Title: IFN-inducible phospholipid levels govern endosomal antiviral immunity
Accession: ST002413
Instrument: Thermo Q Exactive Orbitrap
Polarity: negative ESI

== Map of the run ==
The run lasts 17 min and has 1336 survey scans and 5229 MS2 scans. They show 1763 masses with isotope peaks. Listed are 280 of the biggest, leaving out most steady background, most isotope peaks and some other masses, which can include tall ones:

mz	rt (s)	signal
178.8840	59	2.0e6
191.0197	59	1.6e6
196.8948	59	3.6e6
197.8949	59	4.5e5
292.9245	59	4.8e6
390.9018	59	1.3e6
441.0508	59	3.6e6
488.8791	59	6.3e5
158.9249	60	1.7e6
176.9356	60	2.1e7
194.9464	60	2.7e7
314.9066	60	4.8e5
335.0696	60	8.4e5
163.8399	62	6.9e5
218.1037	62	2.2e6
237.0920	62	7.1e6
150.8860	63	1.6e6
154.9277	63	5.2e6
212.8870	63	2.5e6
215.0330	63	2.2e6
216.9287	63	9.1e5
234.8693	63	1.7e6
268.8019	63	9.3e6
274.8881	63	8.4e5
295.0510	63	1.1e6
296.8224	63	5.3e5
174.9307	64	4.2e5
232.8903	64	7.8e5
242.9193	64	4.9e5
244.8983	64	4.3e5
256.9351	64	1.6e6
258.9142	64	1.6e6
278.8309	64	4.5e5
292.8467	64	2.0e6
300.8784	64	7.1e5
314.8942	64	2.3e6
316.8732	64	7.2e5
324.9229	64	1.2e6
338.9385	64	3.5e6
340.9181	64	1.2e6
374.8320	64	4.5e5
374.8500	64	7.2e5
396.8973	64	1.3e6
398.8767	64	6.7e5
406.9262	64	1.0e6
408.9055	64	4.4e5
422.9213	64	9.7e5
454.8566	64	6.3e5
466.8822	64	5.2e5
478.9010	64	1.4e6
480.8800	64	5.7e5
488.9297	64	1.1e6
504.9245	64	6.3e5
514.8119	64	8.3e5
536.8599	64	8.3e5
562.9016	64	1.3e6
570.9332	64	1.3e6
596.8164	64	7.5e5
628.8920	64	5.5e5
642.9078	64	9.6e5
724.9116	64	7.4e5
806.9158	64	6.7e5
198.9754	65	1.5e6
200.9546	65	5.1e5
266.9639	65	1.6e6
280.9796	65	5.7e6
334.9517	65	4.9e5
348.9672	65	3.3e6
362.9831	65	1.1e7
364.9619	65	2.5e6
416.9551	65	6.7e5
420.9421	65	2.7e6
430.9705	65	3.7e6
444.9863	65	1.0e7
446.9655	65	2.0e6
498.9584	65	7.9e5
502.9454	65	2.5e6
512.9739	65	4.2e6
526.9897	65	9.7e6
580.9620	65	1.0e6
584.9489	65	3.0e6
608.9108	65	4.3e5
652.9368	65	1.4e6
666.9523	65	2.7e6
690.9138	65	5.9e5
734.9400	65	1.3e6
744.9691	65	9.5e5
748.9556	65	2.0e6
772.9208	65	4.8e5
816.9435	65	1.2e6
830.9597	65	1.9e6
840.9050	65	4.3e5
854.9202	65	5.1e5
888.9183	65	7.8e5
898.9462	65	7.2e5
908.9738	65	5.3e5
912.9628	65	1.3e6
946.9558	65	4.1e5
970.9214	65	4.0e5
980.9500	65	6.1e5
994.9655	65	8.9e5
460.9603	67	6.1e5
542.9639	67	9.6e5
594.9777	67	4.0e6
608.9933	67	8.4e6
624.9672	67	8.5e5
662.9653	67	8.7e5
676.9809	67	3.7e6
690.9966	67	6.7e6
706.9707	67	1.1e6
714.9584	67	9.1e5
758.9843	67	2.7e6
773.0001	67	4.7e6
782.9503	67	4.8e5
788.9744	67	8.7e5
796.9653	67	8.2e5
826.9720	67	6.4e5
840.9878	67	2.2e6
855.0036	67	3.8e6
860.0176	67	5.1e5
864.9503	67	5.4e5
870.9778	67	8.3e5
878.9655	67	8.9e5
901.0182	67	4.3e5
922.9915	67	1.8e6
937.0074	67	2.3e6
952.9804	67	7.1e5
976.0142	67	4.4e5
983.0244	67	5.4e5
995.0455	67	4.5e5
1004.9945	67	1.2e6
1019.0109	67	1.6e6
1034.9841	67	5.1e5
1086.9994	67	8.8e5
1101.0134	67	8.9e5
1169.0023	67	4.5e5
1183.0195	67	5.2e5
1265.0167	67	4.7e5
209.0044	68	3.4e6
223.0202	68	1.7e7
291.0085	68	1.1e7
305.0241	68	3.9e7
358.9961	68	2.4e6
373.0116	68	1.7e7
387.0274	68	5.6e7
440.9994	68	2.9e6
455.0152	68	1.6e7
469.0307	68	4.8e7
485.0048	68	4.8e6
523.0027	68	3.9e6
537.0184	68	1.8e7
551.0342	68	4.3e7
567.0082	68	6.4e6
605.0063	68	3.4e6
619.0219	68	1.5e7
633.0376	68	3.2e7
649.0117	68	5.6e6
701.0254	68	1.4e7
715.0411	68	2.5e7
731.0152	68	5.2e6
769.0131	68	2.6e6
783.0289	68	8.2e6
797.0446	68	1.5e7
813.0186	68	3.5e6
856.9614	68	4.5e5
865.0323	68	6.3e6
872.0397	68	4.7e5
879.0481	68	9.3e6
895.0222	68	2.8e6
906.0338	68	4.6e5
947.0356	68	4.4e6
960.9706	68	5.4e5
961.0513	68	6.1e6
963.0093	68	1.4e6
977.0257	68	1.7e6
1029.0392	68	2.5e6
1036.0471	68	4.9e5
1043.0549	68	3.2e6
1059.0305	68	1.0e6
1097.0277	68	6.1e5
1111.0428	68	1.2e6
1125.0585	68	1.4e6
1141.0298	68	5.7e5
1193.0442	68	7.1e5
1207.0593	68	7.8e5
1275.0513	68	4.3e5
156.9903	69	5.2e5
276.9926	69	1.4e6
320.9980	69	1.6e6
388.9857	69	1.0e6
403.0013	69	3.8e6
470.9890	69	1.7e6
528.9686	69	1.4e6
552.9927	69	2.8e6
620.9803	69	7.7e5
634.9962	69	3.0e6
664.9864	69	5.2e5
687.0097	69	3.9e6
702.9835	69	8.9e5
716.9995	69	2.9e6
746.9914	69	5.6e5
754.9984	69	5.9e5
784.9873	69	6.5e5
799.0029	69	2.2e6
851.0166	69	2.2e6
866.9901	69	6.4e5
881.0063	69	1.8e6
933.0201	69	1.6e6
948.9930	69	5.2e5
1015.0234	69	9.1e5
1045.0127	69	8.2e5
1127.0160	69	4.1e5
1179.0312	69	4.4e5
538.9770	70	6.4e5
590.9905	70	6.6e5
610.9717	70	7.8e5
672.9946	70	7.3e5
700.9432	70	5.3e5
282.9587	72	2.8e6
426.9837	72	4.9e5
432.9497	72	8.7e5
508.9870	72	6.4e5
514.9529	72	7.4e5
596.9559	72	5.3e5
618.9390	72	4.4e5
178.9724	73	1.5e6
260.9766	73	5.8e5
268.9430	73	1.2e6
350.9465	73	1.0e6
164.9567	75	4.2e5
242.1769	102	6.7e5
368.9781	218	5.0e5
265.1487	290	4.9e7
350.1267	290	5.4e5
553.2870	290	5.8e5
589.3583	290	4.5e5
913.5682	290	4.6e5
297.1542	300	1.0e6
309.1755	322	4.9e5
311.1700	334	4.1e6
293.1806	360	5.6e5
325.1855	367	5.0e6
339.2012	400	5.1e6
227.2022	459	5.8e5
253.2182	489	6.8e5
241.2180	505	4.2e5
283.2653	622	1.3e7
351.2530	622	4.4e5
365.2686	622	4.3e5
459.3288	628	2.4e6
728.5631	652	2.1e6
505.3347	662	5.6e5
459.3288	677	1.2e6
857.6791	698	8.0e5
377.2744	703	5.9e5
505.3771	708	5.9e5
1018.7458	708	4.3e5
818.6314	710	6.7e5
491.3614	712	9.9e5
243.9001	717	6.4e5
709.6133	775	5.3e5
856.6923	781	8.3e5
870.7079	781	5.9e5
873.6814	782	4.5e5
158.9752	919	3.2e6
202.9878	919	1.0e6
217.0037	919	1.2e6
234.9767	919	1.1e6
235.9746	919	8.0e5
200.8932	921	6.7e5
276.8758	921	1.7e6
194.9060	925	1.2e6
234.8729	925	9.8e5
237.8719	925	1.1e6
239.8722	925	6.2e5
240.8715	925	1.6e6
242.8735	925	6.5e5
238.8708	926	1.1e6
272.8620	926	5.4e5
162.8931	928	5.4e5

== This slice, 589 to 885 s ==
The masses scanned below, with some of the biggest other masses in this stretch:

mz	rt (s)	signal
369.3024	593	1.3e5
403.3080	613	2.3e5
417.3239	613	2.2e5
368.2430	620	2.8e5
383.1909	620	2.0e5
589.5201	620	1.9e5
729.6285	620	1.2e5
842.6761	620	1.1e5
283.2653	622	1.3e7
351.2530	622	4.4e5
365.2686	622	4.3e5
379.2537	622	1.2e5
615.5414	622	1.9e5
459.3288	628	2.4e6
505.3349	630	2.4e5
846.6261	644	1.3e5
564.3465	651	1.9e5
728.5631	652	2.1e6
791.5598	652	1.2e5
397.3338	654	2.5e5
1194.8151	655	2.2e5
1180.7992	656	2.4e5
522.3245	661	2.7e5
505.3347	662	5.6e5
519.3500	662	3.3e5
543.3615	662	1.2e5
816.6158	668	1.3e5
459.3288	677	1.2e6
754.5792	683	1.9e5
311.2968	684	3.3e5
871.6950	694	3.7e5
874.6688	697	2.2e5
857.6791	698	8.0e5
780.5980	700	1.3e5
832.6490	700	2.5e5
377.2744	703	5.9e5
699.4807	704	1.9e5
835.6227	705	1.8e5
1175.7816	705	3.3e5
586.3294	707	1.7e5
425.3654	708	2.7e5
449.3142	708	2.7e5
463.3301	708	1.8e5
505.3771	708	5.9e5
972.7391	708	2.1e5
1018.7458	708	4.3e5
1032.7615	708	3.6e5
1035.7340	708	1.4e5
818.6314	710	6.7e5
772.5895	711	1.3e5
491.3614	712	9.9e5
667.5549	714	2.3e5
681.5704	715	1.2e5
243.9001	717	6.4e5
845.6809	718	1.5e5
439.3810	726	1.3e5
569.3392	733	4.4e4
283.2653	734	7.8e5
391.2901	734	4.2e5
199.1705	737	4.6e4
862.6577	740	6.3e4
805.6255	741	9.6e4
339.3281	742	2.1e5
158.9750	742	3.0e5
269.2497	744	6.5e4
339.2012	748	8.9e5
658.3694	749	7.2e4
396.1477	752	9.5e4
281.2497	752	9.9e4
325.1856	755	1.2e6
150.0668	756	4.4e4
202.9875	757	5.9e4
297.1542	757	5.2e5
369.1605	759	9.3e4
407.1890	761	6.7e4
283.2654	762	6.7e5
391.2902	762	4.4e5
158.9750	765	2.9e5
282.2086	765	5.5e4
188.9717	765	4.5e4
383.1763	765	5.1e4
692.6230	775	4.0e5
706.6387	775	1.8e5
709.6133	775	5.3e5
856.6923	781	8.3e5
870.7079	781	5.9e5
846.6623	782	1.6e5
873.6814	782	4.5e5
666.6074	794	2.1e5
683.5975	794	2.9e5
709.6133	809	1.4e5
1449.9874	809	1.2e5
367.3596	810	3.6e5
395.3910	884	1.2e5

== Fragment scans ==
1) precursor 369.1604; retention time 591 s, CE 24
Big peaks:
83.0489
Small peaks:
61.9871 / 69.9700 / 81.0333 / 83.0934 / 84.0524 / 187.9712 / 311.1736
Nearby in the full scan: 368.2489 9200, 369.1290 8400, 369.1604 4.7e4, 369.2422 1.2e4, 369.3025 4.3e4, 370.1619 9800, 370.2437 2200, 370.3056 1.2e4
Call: Formula candidates: C16H25N4O4S-, score 0.09. The spectrum may be mixed.

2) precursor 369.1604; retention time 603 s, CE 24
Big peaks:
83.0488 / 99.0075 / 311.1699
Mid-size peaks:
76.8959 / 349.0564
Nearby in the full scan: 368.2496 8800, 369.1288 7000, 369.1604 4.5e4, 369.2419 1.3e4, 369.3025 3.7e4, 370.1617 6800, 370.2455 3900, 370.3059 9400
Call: Formula candidates: C16H25N4O4S-, score 0.09. The spectrum may be mixed.

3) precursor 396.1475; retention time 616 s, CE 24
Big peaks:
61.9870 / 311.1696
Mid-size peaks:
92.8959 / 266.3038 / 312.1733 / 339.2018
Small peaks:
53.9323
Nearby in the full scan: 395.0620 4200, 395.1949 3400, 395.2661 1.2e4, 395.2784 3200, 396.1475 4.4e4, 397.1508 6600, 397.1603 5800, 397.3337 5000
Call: Tentative composition C22H22NO6-. May be an in-source fragment. Some main peaks are unassigned, so the spectrum may be mixed.

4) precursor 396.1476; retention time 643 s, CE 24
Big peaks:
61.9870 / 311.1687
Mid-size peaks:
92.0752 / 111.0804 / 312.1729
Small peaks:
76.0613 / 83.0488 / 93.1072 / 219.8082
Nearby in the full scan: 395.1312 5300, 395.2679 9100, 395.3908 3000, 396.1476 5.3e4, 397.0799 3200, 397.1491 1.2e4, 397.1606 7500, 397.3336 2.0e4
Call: Formula candidates: C21H23N3O3P-, score 0.08.

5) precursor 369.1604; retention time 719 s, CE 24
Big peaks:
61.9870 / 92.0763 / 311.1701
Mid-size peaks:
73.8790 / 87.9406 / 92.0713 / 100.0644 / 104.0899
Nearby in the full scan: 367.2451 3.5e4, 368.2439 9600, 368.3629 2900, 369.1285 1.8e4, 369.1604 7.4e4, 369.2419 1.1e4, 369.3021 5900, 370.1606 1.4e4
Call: Formula candidates: C21H22FN2O3-, score 0.15.

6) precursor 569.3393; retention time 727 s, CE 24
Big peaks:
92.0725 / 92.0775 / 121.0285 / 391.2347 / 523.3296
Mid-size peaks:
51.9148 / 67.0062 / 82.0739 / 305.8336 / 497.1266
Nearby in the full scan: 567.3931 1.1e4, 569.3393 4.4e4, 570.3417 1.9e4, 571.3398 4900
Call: Formula candidates: C36H45N2O4-, score 0.12.

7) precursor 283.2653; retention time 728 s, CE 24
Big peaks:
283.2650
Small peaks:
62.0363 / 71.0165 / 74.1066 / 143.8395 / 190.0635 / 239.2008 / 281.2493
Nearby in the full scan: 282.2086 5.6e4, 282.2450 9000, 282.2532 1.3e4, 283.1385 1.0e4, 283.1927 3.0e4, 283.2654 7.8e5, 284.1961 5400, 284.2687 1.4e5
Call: Tentative composition C18H35O2-. May be an in-source fragment.

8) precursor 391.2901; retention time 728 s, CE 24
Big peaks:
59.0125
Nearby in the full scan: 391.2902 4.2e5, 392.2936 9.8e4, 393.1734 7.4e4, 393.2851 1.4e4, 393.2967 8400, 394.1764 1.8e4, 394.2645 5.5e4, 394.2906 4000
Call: Formula candidates: C21H43O4S-, score 0.25.

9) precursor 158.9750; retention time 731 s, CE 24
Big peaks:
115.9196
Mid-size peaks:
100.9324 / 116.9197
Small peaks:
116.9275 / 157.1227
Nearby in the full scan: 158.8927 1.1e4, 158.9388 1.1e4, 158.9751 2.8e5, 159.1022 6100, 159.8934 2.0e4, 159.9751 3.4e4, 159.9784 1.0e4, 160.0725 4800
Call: Likely inorganic or metal-containing ion. Estimated probability 0.80.

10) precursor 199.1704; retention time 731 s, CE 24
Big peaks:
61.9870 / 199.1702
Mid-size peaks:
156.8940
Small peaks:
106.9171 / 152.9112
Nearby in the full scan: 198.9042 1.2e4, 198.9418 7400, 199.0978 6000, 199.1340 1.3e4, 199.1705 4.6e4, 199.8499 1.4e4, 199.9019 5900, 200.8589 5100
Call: Likely inorganic or metal-containing ion. Estimated probability 0.80. The spectrum may be mixed.

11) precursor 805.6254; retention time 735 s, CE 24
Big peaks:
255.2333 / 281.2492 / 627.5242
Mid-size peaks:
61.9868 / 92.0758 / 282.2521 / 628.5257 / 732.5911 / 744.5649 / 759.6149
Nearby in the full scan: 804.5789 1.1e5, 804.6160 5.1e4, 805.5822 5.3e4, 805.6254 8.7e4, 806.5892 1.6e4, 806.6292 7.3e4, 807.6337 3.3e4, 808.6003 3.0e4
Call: Unassigned.

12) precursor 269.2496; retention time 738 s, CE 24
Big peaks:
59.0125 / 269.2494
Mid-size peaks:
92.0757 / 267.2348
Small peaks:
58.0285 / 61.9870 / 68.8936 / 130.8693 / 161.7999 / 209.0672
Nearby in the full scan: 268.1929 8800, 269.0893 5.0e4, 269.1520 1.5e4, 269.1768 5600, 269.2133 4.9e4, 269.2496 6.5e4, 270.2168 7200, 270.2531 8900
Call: Likely formula C17H34O2 ([M-H]-, ion C17H33O2-). Estimated probability 0.95.
Peaks: m/z 269.2494 C17H33O2- (precursor); m/z 59.0125 C2H3O2-

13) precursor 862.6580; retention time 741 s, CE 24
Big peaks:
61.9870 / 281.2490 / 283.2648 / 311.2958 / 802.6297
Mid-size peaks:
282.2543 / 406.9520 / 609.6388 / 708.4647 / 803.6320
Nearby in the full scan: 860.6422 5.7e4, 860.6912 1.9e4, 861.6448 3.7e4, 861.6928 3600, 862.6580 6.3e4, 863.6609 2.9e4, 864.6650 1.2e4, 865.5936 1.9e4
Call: phosphatidylcholine; PC 18:0_20:0; C46H92NO8P; [M+HCOO]-.
Peaks: m/z 802.6297 C45H89NO8P- (C2H4O2 lost); m/z 609.6388 C44H81-; m/z 311.2958 C20H39O2-; m/z 283.2648 C18H35O2-; m/z 281.2490 C18H33O2-

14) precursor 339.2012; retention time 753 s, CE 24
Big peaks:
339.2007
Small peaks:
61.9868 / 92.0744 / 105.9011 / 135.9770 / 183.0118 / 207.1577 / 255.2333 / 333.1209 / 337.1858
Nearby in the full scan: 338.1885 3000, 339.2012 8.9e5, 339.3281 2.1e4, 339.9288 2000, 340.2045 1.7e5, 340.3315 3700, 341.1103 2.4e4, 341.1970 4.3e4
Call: Tentative composition C19H31O3S-.

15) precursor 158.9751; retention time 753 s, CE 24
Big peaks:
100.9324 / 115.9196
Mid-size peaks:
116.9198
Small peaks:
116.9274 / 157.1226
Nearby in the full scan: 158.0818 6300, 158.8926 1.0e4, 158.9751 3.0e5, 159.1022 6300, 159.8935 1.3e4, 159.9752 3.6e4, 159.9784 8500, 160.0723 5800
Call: Likely inorganic or metal-containing ion. Estimated probability 0.80.

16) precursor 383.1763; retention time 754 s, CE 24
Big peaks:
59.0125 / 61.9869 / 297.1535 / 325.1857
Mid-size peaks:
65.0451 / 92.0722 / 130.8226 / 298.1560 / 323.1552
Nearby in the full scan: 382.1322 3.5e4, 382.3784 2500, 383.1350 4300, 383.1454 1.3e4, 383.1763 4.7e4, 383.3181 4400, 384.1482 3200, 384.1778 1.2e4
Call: Losses from the precursor: C2H4O2 to 323.1552.

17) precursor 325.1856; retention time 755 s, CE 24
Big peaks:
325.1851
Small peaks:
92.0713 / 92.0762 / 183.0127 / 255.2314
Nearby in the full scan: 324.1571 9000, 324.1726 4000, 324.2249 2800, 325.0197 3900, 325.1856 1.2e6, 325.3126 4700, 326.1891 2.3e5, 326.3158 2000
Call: Composition C18H29O3S-; not identified further. This scan alone may not settle the call.

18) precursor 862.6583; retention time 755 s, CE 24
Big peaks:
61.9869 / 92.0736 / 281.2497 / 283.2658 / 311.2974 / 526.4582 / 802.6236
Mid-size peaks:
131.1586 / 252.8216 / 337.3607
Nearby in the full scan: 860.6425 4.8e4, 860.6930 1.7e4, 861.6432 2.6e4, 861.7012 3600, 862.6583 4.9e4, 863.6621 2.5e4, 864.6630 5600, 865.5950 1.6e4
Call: Tentative composition C47H93NO10P-.

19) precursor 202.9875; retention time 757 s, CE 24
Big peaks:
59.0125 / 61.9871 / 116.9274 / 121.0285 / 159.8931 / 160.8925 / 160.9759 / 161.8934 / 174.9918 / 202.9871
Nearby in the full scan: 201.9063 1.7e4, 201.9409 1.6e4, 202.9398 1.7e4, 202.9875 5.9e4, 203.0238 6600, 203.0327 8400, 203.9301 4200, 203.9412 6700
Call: Losses from the precursor: CO to 174.9918, C2H2O to 160.9759.

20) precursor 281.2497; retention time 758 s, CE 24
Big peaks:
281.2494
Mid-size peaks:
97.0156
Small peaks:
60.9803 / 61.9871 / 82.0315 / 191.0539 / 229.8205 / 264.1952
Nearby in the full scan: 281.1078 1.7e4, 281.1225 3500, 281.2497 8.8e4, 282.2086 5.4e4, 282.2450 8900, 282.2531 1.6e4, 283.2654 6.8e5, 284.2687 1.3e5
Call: Tentative composition C18H33O2-. This scan alone may not settle the call.

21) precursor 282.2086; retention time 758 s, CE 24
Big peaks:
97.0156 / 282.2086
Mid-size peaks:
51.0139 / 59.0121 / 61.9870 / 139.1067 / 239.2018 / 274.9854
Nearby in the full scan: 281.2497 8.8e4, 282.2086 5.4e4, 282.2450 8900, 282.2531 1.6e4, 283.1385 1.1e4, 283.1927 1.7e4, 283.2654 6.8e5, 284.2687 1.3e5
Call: Tentative composition C16H28NO3-. This scan alone may not settle the call.

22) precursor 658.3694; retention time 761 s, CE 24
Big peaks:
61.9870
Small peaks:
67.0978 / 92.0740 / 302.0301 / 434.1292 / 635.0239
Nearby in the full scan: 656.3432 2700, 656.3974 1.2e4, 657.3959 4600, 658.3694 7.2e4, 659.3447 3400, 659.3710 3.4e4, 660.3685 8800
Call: Formula candidates: C29H56NO15-, score 0.21.

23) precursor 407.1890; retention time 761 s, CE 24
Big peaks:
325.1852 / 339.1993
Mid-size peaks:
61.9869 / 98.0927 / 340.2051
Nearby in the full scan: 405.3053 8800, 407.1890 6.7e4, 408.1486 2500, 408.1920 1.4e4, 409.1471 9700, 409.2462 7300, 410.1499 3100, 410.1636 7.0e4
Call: Tentative composition C20H32NaO5S-. Another ion of the same compound would help confirm this. Estimated probability 0.63.

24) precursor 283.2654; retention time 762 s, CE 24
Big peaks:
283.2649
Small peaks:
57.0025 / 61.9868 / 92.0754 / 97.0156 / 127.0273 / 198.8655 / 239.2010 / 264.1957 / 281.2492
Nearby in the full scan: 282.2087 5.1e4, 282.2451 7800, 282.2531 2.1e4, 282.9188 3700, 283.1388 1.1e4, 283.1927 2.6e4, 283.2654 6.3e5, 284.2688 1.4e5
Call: Composition C18H35O2-; not identified further. May be an in-source fragment.

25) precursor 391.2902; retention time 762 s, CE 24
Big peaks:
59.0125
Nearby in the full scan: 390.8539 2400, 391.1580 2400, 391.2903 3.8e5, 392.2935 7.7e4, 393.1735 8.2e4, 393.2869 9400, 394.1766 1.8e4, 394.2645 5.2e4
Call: Formula candidates: C21H43O4S-, score 0.27.

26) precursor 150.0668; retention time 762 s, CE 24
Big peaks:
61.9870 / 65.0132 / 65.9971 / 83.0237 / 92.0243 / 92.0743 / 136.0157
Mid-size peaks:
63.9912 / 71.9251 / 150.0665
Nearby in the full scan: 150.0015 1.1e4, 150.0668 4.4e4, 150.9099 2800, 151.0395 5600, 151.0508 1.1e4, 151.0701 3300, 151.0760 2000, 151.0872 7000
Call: Not annotated.

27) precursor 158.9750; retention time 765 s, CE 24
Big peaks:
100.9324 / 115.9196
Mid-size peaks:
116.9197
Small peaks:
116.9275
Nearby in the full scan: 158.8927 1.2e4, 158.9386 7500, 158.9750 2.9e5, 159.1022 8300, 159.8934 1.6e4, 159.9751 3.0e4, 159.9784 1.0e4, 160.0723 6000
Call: Likely inorganic or metal-containing ion. Estimated probability 0.80.

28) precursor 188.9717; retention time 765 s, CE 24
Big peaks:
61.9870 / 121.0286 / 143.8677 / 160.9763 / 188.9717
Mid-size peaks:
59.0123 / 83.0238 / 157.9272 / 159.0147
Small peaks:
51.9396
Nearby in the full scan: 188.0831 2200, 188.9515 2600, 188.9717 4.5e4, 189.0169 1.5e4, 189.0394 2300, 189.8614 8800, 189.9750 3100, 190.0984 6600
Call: Losses from the precursor: CO to 160.9763.

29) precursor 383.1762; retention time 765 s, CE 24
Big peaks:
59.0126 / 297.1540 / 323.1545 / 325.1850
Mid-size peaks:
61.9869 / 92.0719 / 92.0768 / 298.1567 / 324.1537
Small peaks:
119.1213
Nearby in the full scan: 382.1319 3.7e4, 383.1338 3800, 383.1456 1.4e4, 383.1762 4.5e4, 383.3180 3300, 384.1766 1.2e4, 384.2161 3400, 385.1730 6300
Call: Formula candidates: C22H24FN2O3-, score 0.17. Losses from the precursor: C2H4O2 to 323.1545.

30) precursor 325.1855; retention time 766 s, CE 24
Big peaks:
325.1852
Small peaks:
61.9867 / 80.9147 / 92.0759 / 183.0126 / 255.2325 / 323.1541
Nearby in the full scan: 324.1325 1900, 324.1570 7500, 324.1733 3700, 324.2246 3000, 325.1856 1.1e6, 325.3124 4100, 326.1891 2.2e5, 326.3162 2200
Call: Composition C18H29O3S-; not identified further.

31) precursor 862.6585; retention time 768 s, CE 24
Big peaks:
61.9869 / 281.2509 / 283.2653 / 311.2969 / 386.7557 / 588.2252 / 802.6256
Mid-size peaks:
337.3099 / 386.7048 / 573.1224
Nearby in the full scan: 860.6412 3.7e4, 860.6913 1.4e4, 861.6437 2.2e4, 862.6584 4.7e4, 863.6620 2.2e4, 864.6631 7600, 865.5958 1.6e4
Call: [M+HCOO]- of PC 18:0_20:0, C46H92NO8P (rule-based lipid annotation).
Peaks: m/z 337.3099 C22H41O2-; m/z 311.2969 C20H39O2-; m/z 283.2653 C18H35O2-; m/z 281.2509 C18H33O2-

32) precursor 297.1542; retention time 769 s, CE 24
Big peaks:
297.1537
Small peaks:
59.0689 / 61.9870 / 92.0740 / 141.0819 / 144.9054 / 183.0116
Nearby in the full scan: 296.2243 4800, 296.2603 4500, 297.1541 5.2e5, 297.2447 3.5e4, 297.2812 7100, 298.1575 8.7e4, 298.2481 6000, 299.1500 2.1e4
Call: Composition C16H25O3S-; not identified further.

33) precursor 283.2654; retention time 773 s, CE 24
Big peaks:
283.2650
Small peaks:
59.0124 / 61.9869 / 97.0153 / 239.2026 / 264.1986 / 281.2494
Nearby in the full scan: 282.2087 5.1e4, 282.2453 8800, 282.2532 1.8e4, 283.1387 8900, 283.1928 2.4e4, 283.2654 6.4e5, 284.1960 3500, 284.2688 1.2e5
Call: Composition C18H35O2-; not identified further. May be an in-source fragment.

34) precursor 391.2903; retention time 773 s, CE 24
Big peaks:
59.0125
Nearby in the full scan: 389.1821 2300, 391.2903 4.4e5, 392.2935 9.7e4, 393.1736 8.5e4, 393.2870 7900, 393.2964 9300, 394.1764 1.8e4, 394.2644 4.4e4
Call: Formula candidates: C21H43O4S-, score 0.18.

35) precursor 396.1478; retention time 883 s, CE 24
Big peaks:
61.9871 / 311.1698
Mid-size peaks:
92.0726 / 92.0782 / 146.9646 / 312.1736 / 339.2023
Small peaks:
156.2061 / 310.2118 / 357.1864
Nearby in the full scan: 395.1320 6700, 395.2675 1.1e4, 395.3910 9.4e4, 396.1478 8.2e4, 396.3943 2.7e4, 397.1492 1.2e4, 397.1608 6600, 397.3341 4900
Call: Not annotated. The spectrum may be mixed.

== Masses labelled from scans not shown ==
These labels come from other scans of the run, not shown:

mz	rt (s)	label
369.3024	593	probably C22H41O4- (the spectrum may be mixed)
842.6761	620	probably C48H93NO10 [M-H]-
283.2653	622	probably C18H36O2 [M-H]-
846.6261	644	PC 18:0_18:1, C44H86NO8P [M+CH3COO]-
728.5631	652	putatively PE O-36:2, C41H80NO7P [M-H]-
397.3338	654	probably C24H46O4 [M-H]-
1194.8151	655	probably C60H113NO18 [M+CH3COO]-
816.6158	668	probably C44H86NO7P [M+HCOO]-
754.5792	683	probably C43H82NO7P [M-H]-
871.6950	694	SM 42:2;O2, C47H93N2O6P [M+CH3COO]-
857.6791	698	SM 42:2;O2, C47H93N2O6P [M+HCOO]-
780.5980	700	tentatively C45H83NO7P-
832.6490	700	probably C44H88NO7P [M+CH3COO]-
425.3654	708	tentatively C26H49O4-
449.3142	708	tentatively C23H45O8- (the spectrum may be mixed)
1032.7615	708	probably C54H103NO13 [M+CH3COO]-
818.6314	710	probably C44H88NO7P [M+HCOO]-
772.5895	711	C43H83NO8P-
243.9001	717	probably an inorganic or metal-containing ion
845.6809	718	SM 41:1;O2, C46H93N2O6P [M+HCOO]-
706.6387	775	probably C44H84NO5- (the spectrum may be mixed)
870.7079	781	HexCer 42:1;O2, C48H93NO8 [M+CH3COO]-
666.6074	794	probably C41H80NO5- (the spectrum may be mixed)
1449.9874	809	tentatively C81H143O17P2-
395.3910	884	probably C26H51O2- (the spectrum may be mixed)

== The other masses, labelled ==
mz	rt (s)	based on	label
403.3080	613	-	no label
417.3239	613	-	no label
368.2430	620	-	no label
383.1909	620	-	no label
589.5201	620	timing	probably [2M+Na-2H]- of the molecule that gives 283.2653 (C18H36O2)
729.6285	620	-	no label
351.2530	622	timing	probably [M-H+HCOONa]- of the molecule that gives 283.2653 (C18H36O2)
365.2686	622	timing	probably [M-H+CH3COONa]- of the molecule that gives 283.2653 (C18H36O2)
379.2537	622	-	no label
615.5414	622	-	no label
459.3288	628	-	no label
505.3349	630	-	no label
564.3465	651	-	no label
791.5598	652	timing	probably [M+NO3]- of the molecule that gives 728.5631 (putatively PE O-36:2)
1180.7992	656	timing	probably [M+HCOO]- of the molecule that gives 1194.8151 (C60H113NO18)
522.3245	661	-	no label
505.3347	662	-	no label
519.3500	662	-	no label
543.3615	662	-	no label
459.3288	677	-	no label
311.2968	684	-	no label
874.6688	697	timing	probably [M+NO3]- of the molecule that gives 857.6791 (SM 42:2;O2)
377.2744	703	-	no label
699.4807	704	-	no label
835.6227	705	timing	probably [M+NO3]- of the molecule that gives 818.6314 (C44H88NO7P)
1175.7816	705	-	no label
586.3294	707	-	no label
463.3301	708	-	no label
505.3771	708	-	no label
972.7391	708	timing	probably [M-H]- of the molecule that gives 1032.7615 (C54H103NO13)
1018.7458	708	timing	probably [M+HCOO]- of the molecule that gives 1032.7615 (C54H103NO13)
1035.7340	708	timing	probably [M+NO3]- of the molecule that gives 1032.7615 (C54H103NO13)
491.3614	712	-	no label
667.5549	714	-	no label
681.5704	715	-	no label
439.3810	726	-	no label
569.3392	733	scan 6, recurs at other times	no label (perhaps background, or a peak's tail)
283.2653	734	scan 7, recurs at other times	tentatively C18H35O2- (perhaps background, or a peak's tail)
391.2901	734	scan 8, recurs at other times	no label (perhaps background, or a peak's tail)
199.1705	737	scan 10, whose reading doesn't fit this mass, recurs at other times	no label (perhaps background, or a peak's tail)
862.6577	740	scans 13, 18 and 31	PC 18:0_20:0, C46H92NO8P [M+HCOO]-
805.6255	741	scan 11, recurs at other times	no label (perhaps background, or a peak's tail)
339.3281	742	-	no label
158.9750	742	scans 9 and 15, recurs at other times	probably an inorganic or metal-containing ion (perhaps background, or a peak's tail)
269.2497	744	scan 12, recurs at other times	probably C17H34O2 [M-H]- (perhaps background, or a peak's tail)
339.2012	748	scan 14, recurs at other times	tentatively C19H31O3S- (perhaps background, or a peak's tail)
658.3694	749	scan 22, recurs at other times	no label (perhaps background, or a peak's tail)
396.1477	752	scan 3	tentatively C22H22NO6- (the spectrum may be mixed)
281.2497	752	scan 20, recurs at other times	tentatively C18H33O2- (perhaps background, or a peak's tail)
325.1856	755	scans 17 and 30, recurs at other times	probably C18H29O3S- (perhaps background, or a peak's tail)
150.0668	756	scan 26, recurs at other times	no label (perhaps background, or a peak's tail)
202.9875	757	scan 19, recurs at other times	no label (perhaps background, or a peak's tail)
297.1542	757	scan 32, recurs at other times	probably C16H25O3S- (perhaps background, or a peak's tail)
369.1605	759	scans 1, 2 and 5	no label
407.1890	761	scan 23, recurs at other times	tentatively C20H32NaO5S- (perhaps background, or a peak's tail)
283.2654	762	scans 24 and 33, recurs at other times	probably C18H35O2- (perhaps background, or a peak's tail)
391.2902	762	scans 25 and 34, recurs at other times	no label (perhaps background, or a peak's tail)
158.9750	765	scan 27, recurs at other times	probably an inorganic or metal-containing ion (perhaps background, or a peak's tail)
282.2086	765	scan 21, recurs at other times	tentatively C16H28NO3- (perhaps background, or a peak's tail)
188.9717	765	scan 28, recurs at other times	no label (perhaps background, or a peak's tail)
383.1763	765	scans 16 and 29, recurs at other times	no label (perhaps background, or a peak's tail)
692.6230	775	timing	probably [M+HCOO]- of the molecule that gives 706.6387 (C42H81NO3)
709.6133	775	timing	probably [M+NO3]- of the molecule that gives 706.6387 (C42H81NO3)
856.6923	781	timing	probably [M+HCOO]- of the molecule that gives 870.7079 (HexCer 42:1;O2)
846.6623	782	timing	probably [M+Cl]- of the molecule that gives 870.7079 (HexCer 42:1;O2)
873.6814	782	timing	probably [M+NO3]- of the molecule that gives 870.7079 (HexCer 42:1;O2)
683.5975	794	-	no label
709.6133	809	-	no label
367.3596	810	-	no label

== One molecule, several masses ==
- At 622 s, 4 masses probably come from one molecule, C18H36O2: 283.2653 [M-H]-, 351.2530 [M-H+HCOONa]-, 365.2686 [M-H+CH3COONa]- and 589.5201 [2M+Na-2H]-.
- At 652 s, 2 masses probably come from one molecule, putatively PE O-36:2 (C41H80NO7P): 728.5631 [M-H]- and 791.5598 [M+NO3]-.
- At 655 s, 2 masses probably come from one molecule, C60H113NO18: 1194.8151 [M+CH3COO]- and 1180.7992 [M+HCOO]-.
- At 698 s, 2 masses probably come from one molecule, SM 42:2;O2 (C47H93N2O6P): 857.6791 [M+HCOO]- and 874.6688 [M+NO3]-.
- At 708 s, 4 masses probably come from one molecule, C54H103NO13: 1032.7615 [M+CH3COO]-, 972.7391 [M-H]-, 1018.7458 [M+HCOO]- and 1035.7340 [M+NO3]-.
- At 710 s, 2 masses probably come from one molecule, C44H88NO7P: 818.6314 [M+HCOO]- and 835.6227 [M+NO3]-.
- At 775 s, 3 masses probably come from one molecule, C42H81NO3: 706.6387 [M+CH3COO]-, 692.6230 [M+HCOO]- and 709.6133 [M+NO3]-.
- At 781 s, 4 masses probably come from one molecule, HexCer 42:1;O2 (C48H93NO8): 870.7079 [M+CH3COO]-, 856.6923 [M+HCOO]-, 846.6623 [M+Cl]- and 873.6814 [M+NO3]-.